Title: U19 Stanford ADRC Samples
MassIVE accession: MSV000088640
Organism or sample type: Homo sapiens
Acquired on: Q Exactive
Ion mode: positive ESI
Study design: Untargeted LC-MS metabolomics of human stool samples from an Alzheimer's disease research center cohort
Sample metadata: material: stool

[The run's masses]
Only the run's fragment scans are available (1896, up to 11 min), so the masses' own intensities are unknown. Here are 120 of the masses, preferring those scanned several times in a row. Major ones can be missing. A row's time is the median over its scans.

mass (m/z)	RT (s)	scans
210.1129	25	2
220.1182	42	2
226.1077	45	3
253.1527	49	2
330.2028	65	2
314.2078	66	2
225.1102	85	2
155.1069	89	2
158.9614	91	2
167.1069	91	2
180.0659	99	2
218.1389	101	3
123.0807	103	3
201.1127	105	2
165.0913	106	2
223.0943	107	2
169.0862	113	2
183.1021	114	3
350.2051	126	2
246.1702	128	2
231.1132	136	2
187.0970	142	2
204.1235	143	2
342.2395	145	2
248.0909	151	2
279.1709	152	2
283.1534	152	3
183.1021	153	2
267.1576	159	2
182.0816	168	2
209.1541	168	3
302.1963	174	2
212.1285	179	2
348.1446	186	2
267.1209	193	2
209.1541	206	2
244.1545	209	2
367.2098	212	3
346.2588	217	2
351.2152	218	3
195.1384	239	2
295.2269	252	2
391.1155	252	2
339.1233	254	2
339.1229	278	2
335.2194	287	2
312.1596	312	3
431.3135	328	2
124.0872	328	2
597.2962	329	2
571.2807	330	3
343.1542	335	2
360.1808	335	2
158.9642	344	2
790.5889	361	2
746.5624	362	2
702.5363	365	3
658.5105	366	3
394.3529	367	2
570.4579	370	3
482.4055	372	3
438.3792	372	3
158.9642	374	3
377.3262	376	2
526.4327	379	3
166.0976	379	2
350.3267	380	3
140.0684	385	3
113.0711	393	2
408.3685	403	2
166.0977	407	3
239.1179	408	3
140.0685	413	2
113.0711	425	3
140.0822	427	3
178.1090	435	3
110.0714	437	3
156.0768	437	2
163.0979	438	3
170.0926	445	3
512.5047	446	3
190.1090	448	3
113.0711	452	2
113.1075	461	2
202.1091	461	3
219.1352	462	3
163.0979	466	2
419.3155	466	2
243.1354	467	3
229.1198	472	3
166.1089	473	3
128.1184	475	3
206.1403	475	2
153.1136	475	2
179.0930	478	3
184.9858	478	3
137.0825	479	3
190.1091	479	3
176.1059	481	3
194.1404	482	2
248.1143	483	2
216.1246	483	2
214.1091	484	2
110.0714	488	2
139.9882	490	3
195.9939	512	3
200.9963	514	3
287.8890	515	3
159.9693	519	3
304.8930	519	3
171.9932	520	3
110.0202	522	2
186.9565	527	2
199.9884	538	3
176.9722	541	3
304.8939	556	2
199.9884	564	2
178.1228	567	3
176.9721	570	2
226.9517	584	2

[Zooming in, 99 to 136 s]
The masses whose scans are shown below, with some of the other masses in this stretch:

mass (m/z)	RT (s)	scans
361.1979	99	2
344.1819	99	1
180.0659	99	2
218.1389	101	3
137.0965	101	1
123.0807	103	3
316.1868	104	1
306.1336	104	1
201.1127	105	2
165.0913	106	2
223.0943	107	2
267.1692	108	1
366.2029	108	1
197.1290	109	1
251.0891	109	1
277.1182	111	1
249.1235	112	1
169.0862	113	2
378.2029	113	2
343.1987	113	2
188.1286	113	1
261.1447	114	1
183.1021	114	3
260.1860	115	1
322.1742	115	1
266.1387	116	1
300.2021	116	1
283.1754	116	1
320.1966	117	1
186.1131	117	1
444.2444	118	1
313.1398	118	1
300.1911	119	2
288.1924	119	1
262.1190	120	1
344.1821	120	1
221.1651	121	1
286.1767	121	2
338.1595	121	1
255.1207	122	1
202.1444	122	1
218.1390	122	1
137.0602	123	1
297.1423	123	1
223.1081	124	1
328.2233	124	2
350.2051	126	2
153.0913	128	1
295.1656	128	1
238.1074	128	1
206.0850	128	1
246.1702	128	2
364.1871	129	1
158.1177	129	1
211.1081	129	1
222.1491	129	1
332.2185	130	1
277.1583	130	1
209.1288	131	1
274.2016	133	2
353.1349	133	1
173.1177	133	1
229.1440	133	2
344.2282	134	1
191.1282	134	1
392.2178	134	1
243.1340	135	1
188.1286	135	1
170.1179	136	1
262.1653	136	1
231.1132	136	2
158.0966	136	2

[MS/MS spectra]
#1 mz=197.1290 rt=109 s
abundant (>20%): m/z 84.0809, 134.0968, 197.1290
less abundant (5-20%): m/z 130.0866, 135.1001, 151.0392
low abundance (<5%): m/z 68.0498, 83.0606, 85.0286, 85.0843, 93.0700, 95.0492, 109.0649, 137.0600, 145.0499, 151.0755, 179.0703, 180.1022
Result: Likely formula C10H16N2O2 ([M+H]+, ion C10H17N2O2+). (p = 0.94).
Assigned peaks: 84.0809 C5H10N+; 130.0866 C6H12NO2+ loss of C4H5N; 134.0968 C9H12N+ loss of CH5NO2; 197.1290 C10H17N2O2+ (precursor)
Possible structures for C10H16N2O2 [M+H]+ (probability): alpha-Amino-1H-pyrrole-1-hexanoic acid, NC(CCCCn1cccc1)C(=O)O (26%); Amyclenomycin, NC1C=CC(CCC(N)C(=O)O)C=C1 (4%); something else (70%)

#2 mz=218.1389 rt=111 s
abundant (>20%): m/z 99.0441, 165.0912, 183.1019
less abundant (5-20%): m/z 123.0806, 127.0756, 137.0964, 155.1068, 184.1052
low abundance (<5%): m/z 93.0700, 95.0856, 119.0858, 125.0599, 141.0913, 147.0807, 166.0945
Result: Likely formula C10H16O4 ([M+NH4]+, ion C10H20NO4+). (p = 0.99).
Assigned peaks: 99.0441 C5H7O2+; 123.0806 C8H11O+; 125.0599 C7H9O2+; 127.0756 C7H11O2+ loss of C3H9NO2; 137.0964 C9H13O+; 141.0913 C8H13O2+ loss of C2H7NO2; 155.1068 C9H15O2+ loss of CH5NO2; 165.0912 C10H13O2+ loss of 2 H2O + NH3; 183.1019 C10H15O3+ loss of H2O + NH3
Possible structures for C10H16O4 [M+NH4]+ (probability): 6,9-dioxo-decanoic acid, CC(=O)CCC(=O)CCCCC(=O)O (18%); something else (82%)

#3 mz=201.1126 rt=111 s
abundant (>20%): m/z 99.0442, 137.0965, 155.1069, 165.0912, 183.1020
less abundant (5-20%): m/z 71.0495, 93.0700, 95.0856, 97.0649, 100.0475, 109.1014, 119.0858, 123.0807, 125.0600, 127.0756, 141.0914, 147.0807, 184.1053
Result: Comes out with scan 2, and the two masses fit one molecule, C10H16O4, as [M+NH4]+ there and [M+H]+ here. That would make the ion C10H17O4+.
Assigned peaks: 71.0495 C4H7O+; 93.0700 C7H9+; 95.0856 C7H11+; 97.0649 C6H9O+; 99.0442 C5H7O2+; 109.1014 C8H13+ loss of C2H4O4; 119.0858 C9H11+; 123.0807 C8H11O+ loss of C2H6O3; 125.0600 C7H9O2+ loss of C3H8O2; 127.0756 C7H11O2+ loss of C3H6O2; 137.0965 C9H13O+ loss of CH2O2 + H2O; 141.0914 C8H13O2+ loss of C2H4O2; 147.0807 C10H11O+ loss of 3 H2O; 155.1069 C9H15O2+ loss of CH2O2; 165.0912 C10H13O2+ loss of 2 H2O; 183.1020 C10H15O3+ loss of H2O

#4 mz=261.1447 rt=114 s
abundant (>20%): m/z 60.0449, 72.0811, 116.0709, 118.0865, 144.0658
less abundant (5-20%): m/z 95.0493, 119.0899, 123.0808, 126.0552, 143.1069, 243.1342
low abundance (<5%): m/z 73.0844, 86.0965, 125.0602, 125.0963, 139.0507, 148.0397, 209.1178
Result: Likely formula C11H20N2O5 ([M+H]+, ion C11H21N2O5+). (p = 0.97). Class: Carboxylic acids and derivatives.
Assigned peaks: 60.0449 C2H6NO+; 72.0811 C4H10N+; 86.0965 C5H12N+; 95.0493 C6H7O+; 116.0709 C5H10NO2+; 118.0865 C5H12NO2+; 123.0808 C8H11O+; 125.0602 C7H9O2+; 125.0963 C8H13O+; 126.0552 C6H8NO2+; 139.0507 C6H7N2O2+; 143.1069 C8H15O2+; 144.0658 C6H10NO3+; 148.0397 C8H6NO2+; 243.1342 C11H19N2O4+ loss of H2O
Possible structures for C11H20N2O5 [M+H]+ (probability): CCC(=O)NC(CO)C(=O)NC(C(=O)O)C(C)C (in silico) (16%); something else (84%)

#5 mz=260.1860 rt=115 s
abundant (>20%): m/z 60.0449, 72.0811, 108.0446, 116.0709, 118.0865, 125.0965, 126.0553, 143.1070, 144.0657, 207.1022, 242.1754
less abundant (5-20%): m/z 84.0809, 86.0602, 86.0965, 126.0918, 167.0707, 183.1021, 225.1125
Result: Ion formula C13H26NO4+; adduct and structure open. (p = 0.99). Class: Carboxylic acids and derivatives.
Assigned peaks: 60.0449 C2H6NO+; 72.0811 C4H10N+; 84.0809 C5H10N+; 86.0602 C4H8NO+; 86.0965 C5H12N+; 108.0446 C6H6NO+; 116.0709 C5H10NO2+; 118.0865 C5H12NO2+; 125.0965 C8H13O+; 126.0553 C6H8NO2+; 126.0918 C7H12NO+; 143.1070 C8H15O2+; 144.0657 C6H10NO3+; 183.1021 C10H15O3+; 242.1754 C13H24NO3+ loss of H2O

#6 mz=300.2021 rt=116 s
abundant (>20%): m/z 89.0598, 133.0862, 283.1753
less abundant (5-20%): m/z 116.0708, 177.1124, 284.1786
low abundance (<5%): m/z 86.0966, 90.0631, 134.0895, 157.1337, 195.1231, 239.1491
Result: C12H26O7, seen as [M+NH4]+; assigned to Hexaethylene glycol, OCCOCCOCCOCCOCCOCCO. (p = 0.93). Class: Organooxygen compounds.
Assigned peaks: 89.0598 C4H9O2+ from *CCOCCO; 133.0862 C6H13O3+ from *CCOCCOCCO; 283.1753 C12H27O7+ loss of NH3
Possible structures for C12H26O7 [M+NH4]+ (probability): Hexaethylene glycol, OCCOCCOCCOCCOCCOCCO (93%); something else (7%)

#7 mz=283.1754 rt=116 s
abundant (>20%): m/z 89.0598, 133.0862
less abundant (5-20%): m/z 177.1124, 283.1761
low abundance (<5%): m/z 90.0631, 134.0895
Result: Elutes with scan 6, and the two masses fit one molecule, C12H26O7, as [M+NH4]+ there and [M+H]+ here. Putatively Hexaethylene glycol (C12H26O7, [M+H]+): OCCOCCOCCOCCOCCOCCO.
Assigned peaks: 89.0598 C4H9O2+ from *CCOCCO; 133.0862 C6H13O3+ from *CCOCCOCCO; 177.1124 C8H17O4+ from *CCOCCOCCOCCO; 283.1761 C12H27O7+ (precursor)

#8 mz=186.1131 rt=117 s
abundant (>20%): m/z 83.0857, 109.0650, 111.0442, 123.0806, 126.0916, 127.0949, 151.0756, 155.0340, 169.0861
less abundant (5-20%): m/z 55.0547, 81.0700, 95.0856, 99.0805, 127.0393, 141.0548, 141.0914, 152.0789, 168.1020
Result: Ion formula C9H16NO3+; adduct and structure open. (p = 0.97).
Assigned peaks: 55.0547 C4H7+; 81.0700 C6H9+; 83.0857 C6H11+; 95.0856 C7H11+ loss of C2H5NO3; 99.0805 C6H11O+ loss of C3H5NO2; 109.0650 C7H9O+ loss of C2H7NO2; 111.0442 C6H7O2+ loss of C3H9NO; 123.0806 C8H11O+ loss of CH5NO2; 126.0916 C7H12NO+ loss of C2H4O2; 127.0393 C6H7O3+ loss of C3H9N; 141.0548 C7H9O3+ loss of C2H7N; 141.0914 C8H13O2+ loss of CH3NO; 151.0756 C9H11O2+ loss of H2O + NH3; 168.1020 C9H14NO2+ loss of H2O; 169.0861 C9H13O3+ loss of NH3

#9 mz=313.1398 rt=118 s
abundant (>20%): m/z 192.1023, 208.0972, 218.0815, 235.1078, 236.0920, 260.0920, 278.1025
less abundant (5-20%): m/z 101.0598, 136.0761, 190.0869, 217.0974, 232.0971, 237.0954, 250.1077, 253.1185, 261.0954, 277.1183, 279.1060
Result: Likely formula C14H20N2O6 ([M+H]+, ion C14H21N2O6+). (p = 0.85).
Assigned peaks: 101.0598 C5H9O2+; 136.0761 C8H10NO+; 190.0869 C11H12NO2+; 192.1023 C11H14NO2+; 208.0972 C11H14NO3+; 217.0974 C12H13N2O2+; 218.0815 C12H12NO3+; 232.0971 C13H14NO3+; 235.1078 C12H15N2O3+ loss of C2H6O3; 236.0920 C12H14NO4+ loss of C2H7NO2; 250.1077 C13H16NO4+ loss of CH5NO2; 253.1185 C12H17N2O4+ loss of C2H4O2; 260.0920 C14H14NO4+ loss of 2 H2O + NH3; 277.1183 C14H17N2O4+ loss of 2 H2O; 278.1025 C14H16NO5+ loss of H2O + NH3

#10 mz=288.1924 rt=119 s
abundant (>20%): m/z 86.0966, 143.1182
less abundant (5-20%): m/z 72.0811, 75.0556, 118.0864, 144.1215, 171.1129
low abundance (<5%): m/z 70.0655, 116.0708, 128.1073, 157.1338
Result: Likely formula C13H25N3O4 ([M+H]+, ion C13H26N3O4+). (p = 0.97).
Assigned peaks: 72.0811 C4H10N+; 75.0556 C2H7N2O+; 86.0966 C5H12N+; 116.0708 C5H10NO2+; 118.0864 C5H12NO2+; 143.1182 C7H15N2O+; 171.1129 C8H15N2O2+
Possible structures for C13H25N3O4 [M+H]+ (probability): Gly-Ile-Val, CCC(C)C(NC(=O)CN)C(=O)NC(C(=O)O)C(C)C (23%); Gly-Leu-Val, CC(C)CC(NC(=O)CN)C(=O)NC(C(=O)O)C(C)C (7%); something else (70%)

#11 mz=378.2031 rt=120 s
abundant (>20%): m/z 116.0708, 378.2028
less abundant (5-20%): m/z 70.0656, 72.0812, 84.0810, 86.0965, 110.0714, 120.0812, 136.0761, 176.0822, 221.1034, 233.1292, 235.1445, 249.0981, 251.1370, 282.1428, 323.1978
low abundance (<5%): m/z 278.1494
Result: Likely formula C19H27N3O5 ([M+H]+, ion C19H28N3O5+). (p = 0.82). Class: Carboxylic acids and derivatives.
Assigned peaks: 70.0656 C4H8N+; 72.0812 C4H10N+; 84.0810 C5H10N+; 86.0965 C5H12N+; 110.0714 C5H8N3+; 116.0708 C5H10NO2+; 120.0812 C8H10N+; 136.0761 C8H10NO+; 176.0822 C9H10N3O+; 233.1292 C13H17N2O2+; 235.1445 C13H19N2O2+; 278.1494 C14H20N3O3+; 323.1978 C17H27N2O4+ loss of C2HNO; 378.2028 C19H28N3O5+ (precursor)
Possible structures for C19H27N3O5 [M+H]+ (probability): Tyr-Val-Pro, CC(C)C(NC(=O)C(N)Cc1ccc(O)cc1)C(=O)N1CCCC1C(=O)O (21%); Val-Tyr-Pro, CC(C)C(N)C(=O)NC(Cc1ccc(O)cc1)C(=O)N1CCCC1C(=O)O (18%); something else (61%)

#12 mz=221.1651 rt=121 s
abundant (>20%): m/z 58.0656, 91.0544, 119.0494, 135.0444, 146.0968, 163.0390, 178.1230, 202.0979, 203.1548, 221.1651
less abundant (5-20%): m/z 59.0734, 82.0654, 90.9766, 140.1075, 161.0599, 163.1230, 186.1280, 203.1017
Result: Likely formula C13H20N2O ([M+H]+, ion C13H21N2O+). (p = 0.80).
Assigned peaks: 58.0656 C3H8N+; 82.0654 C5H8N+; 91.0544 C7H7+; 119.0494 C8H7O+; 140.1075 C8H14NO+ loss of C5H7N; 146.0968 C10H12N+ loss of C3H9NO; 163.1230 C10H15N2+ loss of C3H6O; 178.1230 C11H16NO+ loss of C2H5N; 186.1280 C13H16N+ loss of H2O + NH3; 203.1548 C13H19N2+ loss of H2O; 221.1651 C13H21N2O+ (precursor)

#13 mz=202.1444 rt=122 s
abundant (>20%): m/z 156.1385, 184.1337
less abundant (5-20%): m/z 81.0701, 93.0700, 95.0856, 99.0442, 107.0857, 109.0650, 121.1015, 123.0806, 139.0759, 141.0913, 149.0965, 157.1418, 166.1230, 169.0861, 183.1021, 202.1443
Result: Likely formula C10H19NO3 ([M+H]+, ion C10H20NO3+). (p = 0.83).
Assigned peaks: 81.0701 C6H9+; 93.0700 C7H9+; 95.0856 C7H11+; 99.0442 C5H7O2+; 107.0857 C8H11+; 109.0650 C7H9O+; 121.1015 C9H13+; 123.0806 C8H11O+; 139.0759 C8H11O2+; 141.0913 C8H13O2+ loss of C2H7NO; 149.0965 C10H13O+ loss of 2 H2O + NH3; 156.1385 C9H18NO+ loss of CH2O2; 166.1230 C10H16NO+ loss of 2 H2O; 184.1337 C10H18NO2+ loss of H2O; 202.1443 C10H20NO3+ (precursor)

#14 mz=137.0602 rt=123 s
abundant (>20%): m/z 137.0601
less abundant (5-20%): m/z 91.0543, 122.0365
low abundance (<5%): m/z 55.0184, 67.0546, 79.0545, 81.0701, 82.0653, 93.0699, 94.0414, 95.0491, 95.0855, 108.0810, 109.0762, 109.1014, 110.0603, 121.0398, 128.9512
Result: Ion formula C8H9O2+; adduct and structure open. (p = 0.98).
Assigned peaks: 55.0184 C3H3O+ loss of C5H6O; 67.0546 C5H7+ loss of C3H2O2; 79.0545 C6H7+ loss of C2H2O2; 81.0701 C6H9+ loss of C2O2; 91.0543 C7H7+ loss of CH2O2; 93.0699 C7H9+ loss of CO2; 94.0414 C6H6O+•; 95.0491 C6H7O+ loss of C2H2O; 122.0365 C7H6O2+•; 137.0601 C8H9O2+ (precursor)

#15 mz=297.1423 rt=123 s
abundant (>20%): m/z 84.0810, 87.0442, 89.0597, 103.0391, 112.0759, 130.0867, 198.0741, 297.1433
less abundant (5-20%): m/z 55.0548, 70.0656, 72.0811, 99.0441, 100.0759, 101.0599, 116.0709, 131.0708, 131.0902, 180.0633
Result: Fragments with one fitting formula: 131.0708 C6H11O3+, 130.0867 C6H12NO2+, 116.0709 C5H10NO2+, 112.0759 C6H10NO+, 103.0391 C4H7O3+, 101.0599 C5H9O2+, 100.0759 C5H10NO+, 99.0441 C5H7O2+, 89.0597 C4H9O2+, 87.0442 C4H7O2+, 84.0810 C5H10N+, 72.0811 C4H10N+, 70.0656 C4H8N+, 55.0548 C4H7+. Commonly read as 89.0597 (polyethylene glycol unit), 84.0810 (lysine or pipecolate immonium), though other structures fit.

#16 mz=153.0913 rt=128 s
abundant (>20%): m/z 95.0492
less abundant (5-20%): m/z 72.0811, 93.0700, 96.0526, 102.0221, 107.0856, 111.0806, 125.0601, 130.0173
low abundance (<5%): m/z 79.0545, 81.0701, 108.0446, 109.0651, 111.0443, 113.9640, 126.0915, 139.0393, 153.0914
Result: Ion formula C9H13O2+; adduct and structure open. (p = 1.00).
Assigned peaks: 93.0700 C7H9+ loss of C2H4O2; 95.0492 C6H7O+ loss of C3H6O; 107.0856 C8H11+ loss of CH2O2; 111.0806 C7H11O+ loss of C2H2O; 125.0601 C7H9O2+ loss of C2H4; 153.0914 C9H13O2+ (precursor)

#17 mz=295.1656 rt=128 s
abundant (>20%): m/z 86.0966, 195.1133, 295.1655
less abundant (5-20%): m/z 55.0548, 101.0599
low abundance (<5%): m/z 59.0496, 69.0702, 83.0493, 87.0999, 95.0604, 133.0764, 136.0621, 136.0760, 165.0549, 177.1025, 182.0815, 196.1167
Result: Ion formula C15H23N2O4+; adduct and structure open. (p = 1.00).
Assigned peaks: 55.0548 C4H7+; 69.0702 C5H9+; 83.0493 C5H7O+; 86.0966 C5H12N+; 95.0604 C5H7N2+; 101.0599 C5H9O2+; 133.0764 C8H9N2+; 136.0760 C8H10NO+; 177.1025 C10H13N2O+; 182.0815 C9H12NO3+; 195.1133 C10H15N2O2+; 295.1655 C15H23N2O4+ (precursor)

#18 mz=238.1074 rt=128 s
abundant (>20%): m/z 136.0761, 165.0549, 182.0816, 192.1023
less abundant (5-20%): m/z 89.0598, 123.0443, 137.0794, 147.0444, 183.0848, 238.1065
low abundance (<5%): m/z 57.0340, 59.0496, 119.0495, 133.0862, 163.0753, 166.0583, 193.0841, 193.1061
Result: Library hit: CCC(=O)NC(Cc1ccc(O)cc1)C(=O)O; C12H15NO4; [M+H]+.
Assigned peaks: 57.0340 C3H5O+; 89.0598 C4H9O2+; 119.0495 C8H7O+; 123.0443 C7H7O2+; 133.0862 C6H13O3+; 136.0761 C8H10NO+ tyrosine immonium; 147.0444 C9H7O2+ loss of C3H9NO2; 165.0549 C9H9O3+ from *C(Cc1ccc(O)cc1)C(=O)O; 182.0816 C9H12NO3+ from *NC(Cc1ccc(O)cc1)C(=O)O; 192.1023 C11H14NO2+ loss of CH2O2; 238.1065 C12H16NO4+ (precursor)

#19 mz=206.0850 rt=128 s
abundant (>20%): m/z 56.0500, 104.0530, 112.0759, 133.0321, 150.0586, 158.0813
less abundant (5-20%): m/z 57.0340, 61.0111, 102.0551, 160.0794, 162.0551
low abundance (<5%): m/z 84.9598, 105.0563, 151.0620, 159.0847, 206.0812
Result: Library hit: CCC(=O)NC(CCSC)C(=O)O; C8H15NO3S; [M+H]+. Isomers are not excluded.
Assigned peaks: 56.0500 C3H6N+; 57.0340 C3H5O+; 61.0111 C2H5S+; 102.0551 C4H8NO2+; 104.0530 C4H10NS+; 112.0759 C6H10NO+ loss of C2H6O2S; 133.0321 C5H9O2S+ from *C(CCSC)C(=O)O; 150.0586 C5H12NO2S+ from *NC(CCSC)C(=O)O; 158.0813 C7H12NO3+ loss of CH4S; 160.0794 C7H14NOS+ loss of CH2O2

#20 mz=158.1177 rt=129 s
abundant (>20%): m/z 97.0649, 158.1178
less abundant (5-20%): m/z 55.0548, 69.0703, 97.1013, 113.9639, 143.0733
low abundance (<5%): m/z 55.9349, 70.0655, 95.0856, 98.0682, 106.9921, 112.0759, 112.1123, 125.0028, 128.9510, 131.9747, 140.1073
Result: Ion formula C8H16NO2+; adduct and structure open. (p = 1.00).
Assigned peaks: 55.0548 C4H7+; 69.0703 C5H9+ loss of C3H7NO2; 70.0655 C4H8N+ loss of C4H8O2; 95.0856 C7H11+ loss of CH5NO2; 97.0649 C6H9O+ loss of C2H7NO; 97.1013 C7H13+ loss of CH3NO2; 112.0759 C6H10NO+ loss of C2H6O; 112.1123 C7H14N+ loss of CH2O2; 140.1073 C8H14NO+ loss of H2O; 158.1178 C8H16NO2+ (precursor)

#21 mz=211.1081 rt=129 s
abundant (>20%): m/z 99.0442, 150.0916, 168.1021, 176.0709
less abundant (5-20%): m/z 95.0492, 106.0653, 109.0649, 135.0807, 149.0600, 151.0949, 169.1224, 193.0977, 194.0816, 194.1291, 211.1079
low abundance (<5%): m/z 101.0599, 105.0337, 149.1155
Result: Ion formula C10H15N2O3+; adduct and structure open. (p = 1.00).
Assigned peaks: 95.0492 C6H7O+; 99.0442 C5H7O2+; 101.0599 C5H9O2+; 105.0337 C7H5O+; 106.0653 C7H8N+; 109.0649 C7H9O+; 135.0807 C9H11O+ loss of CH4N2O2; 149.0600 C9H9O2+ loss of CH6N2O; 150.0916 C9H12NO+ loss of CH3NO2; 168.1021 C9H14NO2+ loss of HNCO; 176.0709 C10H10NO2+ loss of H2O + NH3; 193.0977 C10H13N2O2+ loss of H2O; 194.0816 C10H12NO3+ loss of NH3; 211.1079 C10H15N2O3+ (precursor)

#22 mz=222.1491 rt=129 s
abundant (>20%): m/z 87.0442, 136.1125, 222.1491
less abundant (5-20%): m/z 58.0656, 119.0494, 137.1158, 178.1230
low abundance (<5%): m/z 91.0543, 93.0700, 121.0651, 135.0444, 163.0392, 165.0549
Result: Ion formula C13H20NO2+; adduct and structure open. (p = 0.99).
Assigned peaks: 58.0656 C3H8N+; 87.0442 C4H7O2+; 119.0494 C8H7O+; 136.1125 C9H14N+ loss of C4H6O2; 178.1230 C11H16NO+ loss of C2H4O; 222.1491 C13H20NO2+ (precursor)

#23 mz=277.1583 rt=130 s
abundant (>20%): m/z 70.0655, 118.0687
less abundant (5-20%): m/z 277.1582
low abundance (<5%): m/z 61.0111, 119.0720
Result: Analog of Met-Leu (CSCCC(N)C(=O)NC(CC(C)C)C(=O)O); mass difference +14.0157, +CH2. (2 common, 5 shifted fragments) So [M+H]+ of C12H24N2O3S. Probably one more CH2 (methylated form or homolog); the site is not known.
Assigned peaks: 61.0111 C2H5S+; 70.0655 C4H8N+; 118.0687 C5H12NS+; 277.1582 C12H25N2O3S+ (precursor)

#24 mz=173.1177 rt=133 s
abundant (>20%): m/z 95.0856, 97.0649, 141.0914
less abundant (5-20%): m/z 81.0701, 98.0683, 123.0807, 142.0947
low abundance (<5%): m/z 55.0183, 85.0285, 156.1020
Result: Likely formula C9H16O3 ([M+H]+, ion C9H17O3+). (p = 0.96).
Assigned peaks: 81.0701 C6H9+ loss of C3H8O3; 95.0856 C7H11+ loss of C2H6O3; 97.0649 C6H9O+ loss of C3H8O2; 123.0807 C8H11O+; 141.0914 C8H13O2+ loss of CH4O
Possible structures for C9H16O3 [M+H]+ (probability): methyl 3-(oxan-3-yl)propanoate, COC(=O)CCC1CCCOC1 (11%); something else (89%)

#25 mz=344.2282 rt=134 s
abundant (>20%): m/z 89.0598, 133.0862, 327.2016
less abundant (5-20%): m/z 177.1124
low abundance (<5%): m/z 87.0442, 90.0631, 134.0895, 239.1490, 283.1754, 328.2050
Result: C14H30O8, seen as [M+NH4]+; assigned to heptaethylene glycol, OCCOCCOCCOCCOCCOCCOCCO. (p = 0.96). Class: Organooxygen compounds.
Assigned peaks: 89.0598 C4H9O2+ from *CCOCCO; 133.0862 C6H13O3+ from *CCOCCOCCO; 177.1124 C8H17O4+ from *CCOCCOCCOCCO; 327.2016 C14H31O8+ loss of NH3
Possible structures for C14H30O8 [M+NH4]+ (probability): heptaethylene glycol, OCCOCCOCCOCCOCCOCCOCCO (96%); something else (4%)

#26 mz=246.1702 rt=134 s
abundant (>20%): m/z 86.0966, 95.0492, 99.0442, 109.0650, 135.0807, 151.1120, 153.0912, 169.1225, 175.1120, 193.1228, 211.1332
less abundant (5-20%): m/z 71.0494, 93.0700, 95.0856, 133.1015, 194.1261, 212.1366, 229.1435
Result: Ion formula C12H24NO4+; adduct and structure open. (p = 1.00).
Assigned peaks: 71.0494 C4H7O+; 93.0700 C7H9+; 95.0492 C6H7O+; 95.0856 C7H11+; 99.0442 C5H7O2+; 109.0650 C7H9O+; 133.1015 C10H13+; 135.0807 C9H11O+; 151.1120 C10H15O+; 153.0912 C9H13O2+; 169.1225 C10H17O2+ loss of C2H7NO2; 175.1120 C12H15O+; 193.1228 C12H17O2+ loss of 2 H2O + NH3; 211.1332 C12H19O3+ loss of H2O + NH3; 229.1435 C12H21O4+ loss of NH3

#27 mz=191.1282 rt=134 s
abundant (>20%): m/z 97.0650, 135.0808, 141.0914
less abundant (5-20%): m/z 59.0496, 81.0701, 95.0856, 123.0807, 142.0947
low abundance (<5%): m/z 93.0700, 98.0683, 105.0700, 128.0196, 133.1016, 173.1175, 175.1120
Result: Likely formula C9H18O4 ([M+H]+, ion C9H19O4+). (p = 0.96).
Assigned peaks: 59.0496 C3H7O+; 81.0701 C6H9+; 95.0856 C7H11+; 97.0650 C6H9O+; 123.0807 C8H11O+; 141.0914 C8H13O2+
Possible structures for C9H18O4 [M+H]+ (probability): 2-(methoxymethyl)-4,6-dimethyloxane-3,5-diol, COCC1OC(C)C(O)C(C)C1O (4%); methyl (6S)-6,8-dihydroxyoctanoate, COC(=O)CCCCC(O)CCO (4%); 2-(methoxymethyl)-5,6-dimethyloxane-3,4-diol, COCC1OC(C)C(C)C(O)C1O (4%); something else (88%)

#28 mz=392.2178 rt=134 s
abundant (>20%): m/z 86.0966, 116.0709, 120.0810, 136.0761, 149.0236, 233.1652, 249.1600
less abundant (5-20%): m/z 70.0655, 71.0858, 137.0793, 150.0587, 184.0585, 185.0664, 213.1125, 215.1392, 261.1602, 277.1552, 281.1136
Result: [M+H]+ of C20H29N3O5; a weak lead is Leu-Tyr-Pro, CC(C)CC(N)C(=O)NC(Cc1ccc(O)cc1)C(=O)N1CCCC1C(=O)O or something close to it. (p = 0.52). Class: Carboxylic acids and derivatives.
Assigned peaks: 70.0655 C4H8N+; 71.0858 C5H11+; 86.0966 C5H12N+; 116.0709 C5H10NO2+; 120.0810 C8H10N+; 136.0761 C8H10NO+; 149.0236 C8H5O3+; 213.1125 C11H17O4+; 215.1392 C10H19N2O3+; 233.1652 C14H21N2O+; 249.1600 C14H21N2O2+; 261.1602 C15H21N2O2+; 277.1552 C15H21N2O3+; 281.1136 C13H17N2O5+

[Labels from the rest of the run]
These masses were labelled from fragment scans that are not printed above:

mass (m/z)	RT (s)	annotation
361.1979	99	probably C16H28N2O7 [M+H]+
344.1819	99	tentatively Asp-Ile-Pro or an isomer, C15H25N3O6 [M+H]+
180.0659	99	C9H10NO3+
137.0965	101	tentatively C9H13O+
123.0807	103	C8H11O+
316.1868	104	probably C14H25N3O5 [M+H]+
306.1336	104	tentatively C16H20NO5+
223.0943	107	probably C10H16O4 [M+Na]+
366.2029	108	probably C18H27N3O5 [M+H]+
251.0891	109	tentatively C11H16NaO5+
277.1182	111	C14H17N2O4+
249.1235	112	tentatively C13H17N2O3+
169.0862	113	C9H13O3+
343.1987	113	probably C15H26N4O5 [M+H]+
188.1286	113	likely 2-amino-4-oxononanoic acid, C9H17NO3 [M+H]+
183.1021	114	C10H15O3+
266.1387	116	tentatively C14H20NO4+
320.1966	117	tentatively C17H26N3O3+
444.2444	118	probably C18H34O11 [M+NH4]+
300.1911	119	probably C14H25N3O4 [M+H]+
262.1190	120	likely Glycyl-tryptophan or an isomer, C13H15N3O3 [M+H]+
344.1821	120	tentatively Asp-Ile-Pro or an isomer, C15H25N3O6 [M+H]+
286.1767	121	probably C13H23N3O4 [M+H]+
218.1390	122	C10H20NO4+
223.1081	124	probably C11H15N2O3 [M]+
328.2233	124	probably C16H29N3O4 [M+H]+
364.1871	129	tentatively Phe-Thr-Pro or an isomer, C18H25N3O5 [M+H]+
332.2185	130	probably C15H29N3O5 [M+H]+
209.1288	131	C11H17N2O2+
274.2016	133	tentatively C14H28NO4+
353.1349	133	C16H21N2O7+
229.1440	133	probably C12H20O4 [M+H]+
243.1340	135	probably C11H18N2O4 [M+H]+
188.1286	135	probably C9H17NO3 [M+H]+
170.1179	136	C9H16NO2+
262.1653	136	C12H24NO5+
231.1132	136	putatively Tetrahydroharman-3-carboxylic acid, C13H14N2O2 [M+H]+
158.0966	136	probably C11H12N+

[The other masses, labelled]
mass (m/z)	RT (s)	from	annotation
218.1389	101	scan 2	probably C10H16O4 [M+NH4]+
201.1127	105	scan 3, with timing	probably [M+H]+ of the molecule that gives 218.1389 (C10H16O4)
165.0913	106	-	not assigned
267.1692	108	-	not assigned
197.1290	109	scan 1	probably C10H16N2O2 [M+H]+
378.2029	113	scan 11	probably C19H27N3O5 [M+H]+
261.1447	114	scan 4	probably C11H20N2O5 [M+H]+
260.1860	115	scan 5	C13H26NO4+
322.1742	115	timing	probably [M+Na]+ of the molecule that gives 300.1911 (C14H25N3O4)
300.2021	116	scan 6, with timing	probably [M+NH4]+ of the molecule that gives 283.1754 (putatively Hexaethylene glycol), usually a lab contaminant
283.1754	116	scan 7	putatively Hexaethylene glycol, C12H26O7 [M+H]+, usually a lab contaminant
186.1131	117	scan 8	C9H16NO3+
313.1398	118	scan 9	probably C14H20N2O6 [M+H]+
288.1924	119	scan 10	probably C13H25N3O4 [M+H]+
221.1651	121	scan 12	probably C13H20N2O [M+H]+
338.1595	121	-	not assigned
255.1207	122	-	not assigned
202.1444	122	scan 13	probably C10H19NO3 [M+H]+
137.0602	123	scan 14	C8H9O2+
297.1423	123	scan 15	not assigned
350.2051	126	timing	probably [M+Na]+ of the molecule that gives 328.2233 (C16H29N3O4)
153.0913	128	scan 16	C9H13O2+
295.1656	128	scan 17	C15H23N2O4+
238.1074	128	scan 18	putatively CCC(=O)NC(Cc1ccc(O)cc1)C(=O)O, C12H15NO4 [M+H]+
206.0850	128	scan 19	putatively CCC(=O)NC(CCSC)C(=O)O, C8H15NO3S [M+H]+
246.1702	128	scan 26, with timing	probably [M+NH4]+ of the molecule that gives 229.1440 (C12H20O4)
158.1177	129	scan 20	C8H16NO2+
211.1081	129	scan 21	C10H15N2O3+
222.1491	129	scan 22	C13H20NO2+
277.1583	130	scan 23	probably C12H24N2O3S [M+H]+
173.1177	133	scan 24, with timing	probably [M+H-H2O]+ of the molecule that gives 191.1282 (C9H18O4)
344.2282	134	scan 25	heptaethylene glycol, C14H30O8 [M+NH4]+, usually a lab contaminant
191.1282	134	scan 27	probably C9H18O4 [M+H]+
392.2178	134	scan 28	tentatively Leu-Tyr-Pro or an isomer, C20H29N3O5 [M+H]+

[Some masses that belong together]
- At 101 s, 2 masses probably come from one molecule, C10H16O4: 218.1389 [M+NH4]+ and 201.1127 [M+H]+.
- At 116 s, 2 masses probably come from one molecule, putatively Hexaethylene glycol (C12H26O7), usually a lab contaminant: 283.1754 [M+H]+ and 300.2021 [M+NH4]+.
- At 119 s, 2 masses probably come from one molecule, C14H25N3O4: 300.1911 [M+H]+ and 322.1742 [M+Na]+.
- At 124 s, 2 masses probably come from one molecule, C16H29N3O4: 328.2233 [M+H]+ and 350.2051 [M+Na]+.
- At 133 s, 2 masses probably come from one molecule, C12H20O4: 229.1440 [M+H]+ and 246.1702 [M+NH4]+.
- At 134 s, 2 masses probably come from one molecule, C9H18O4: 191.1282 [M+H]+ and 173.1177 [M+H-H2O]+.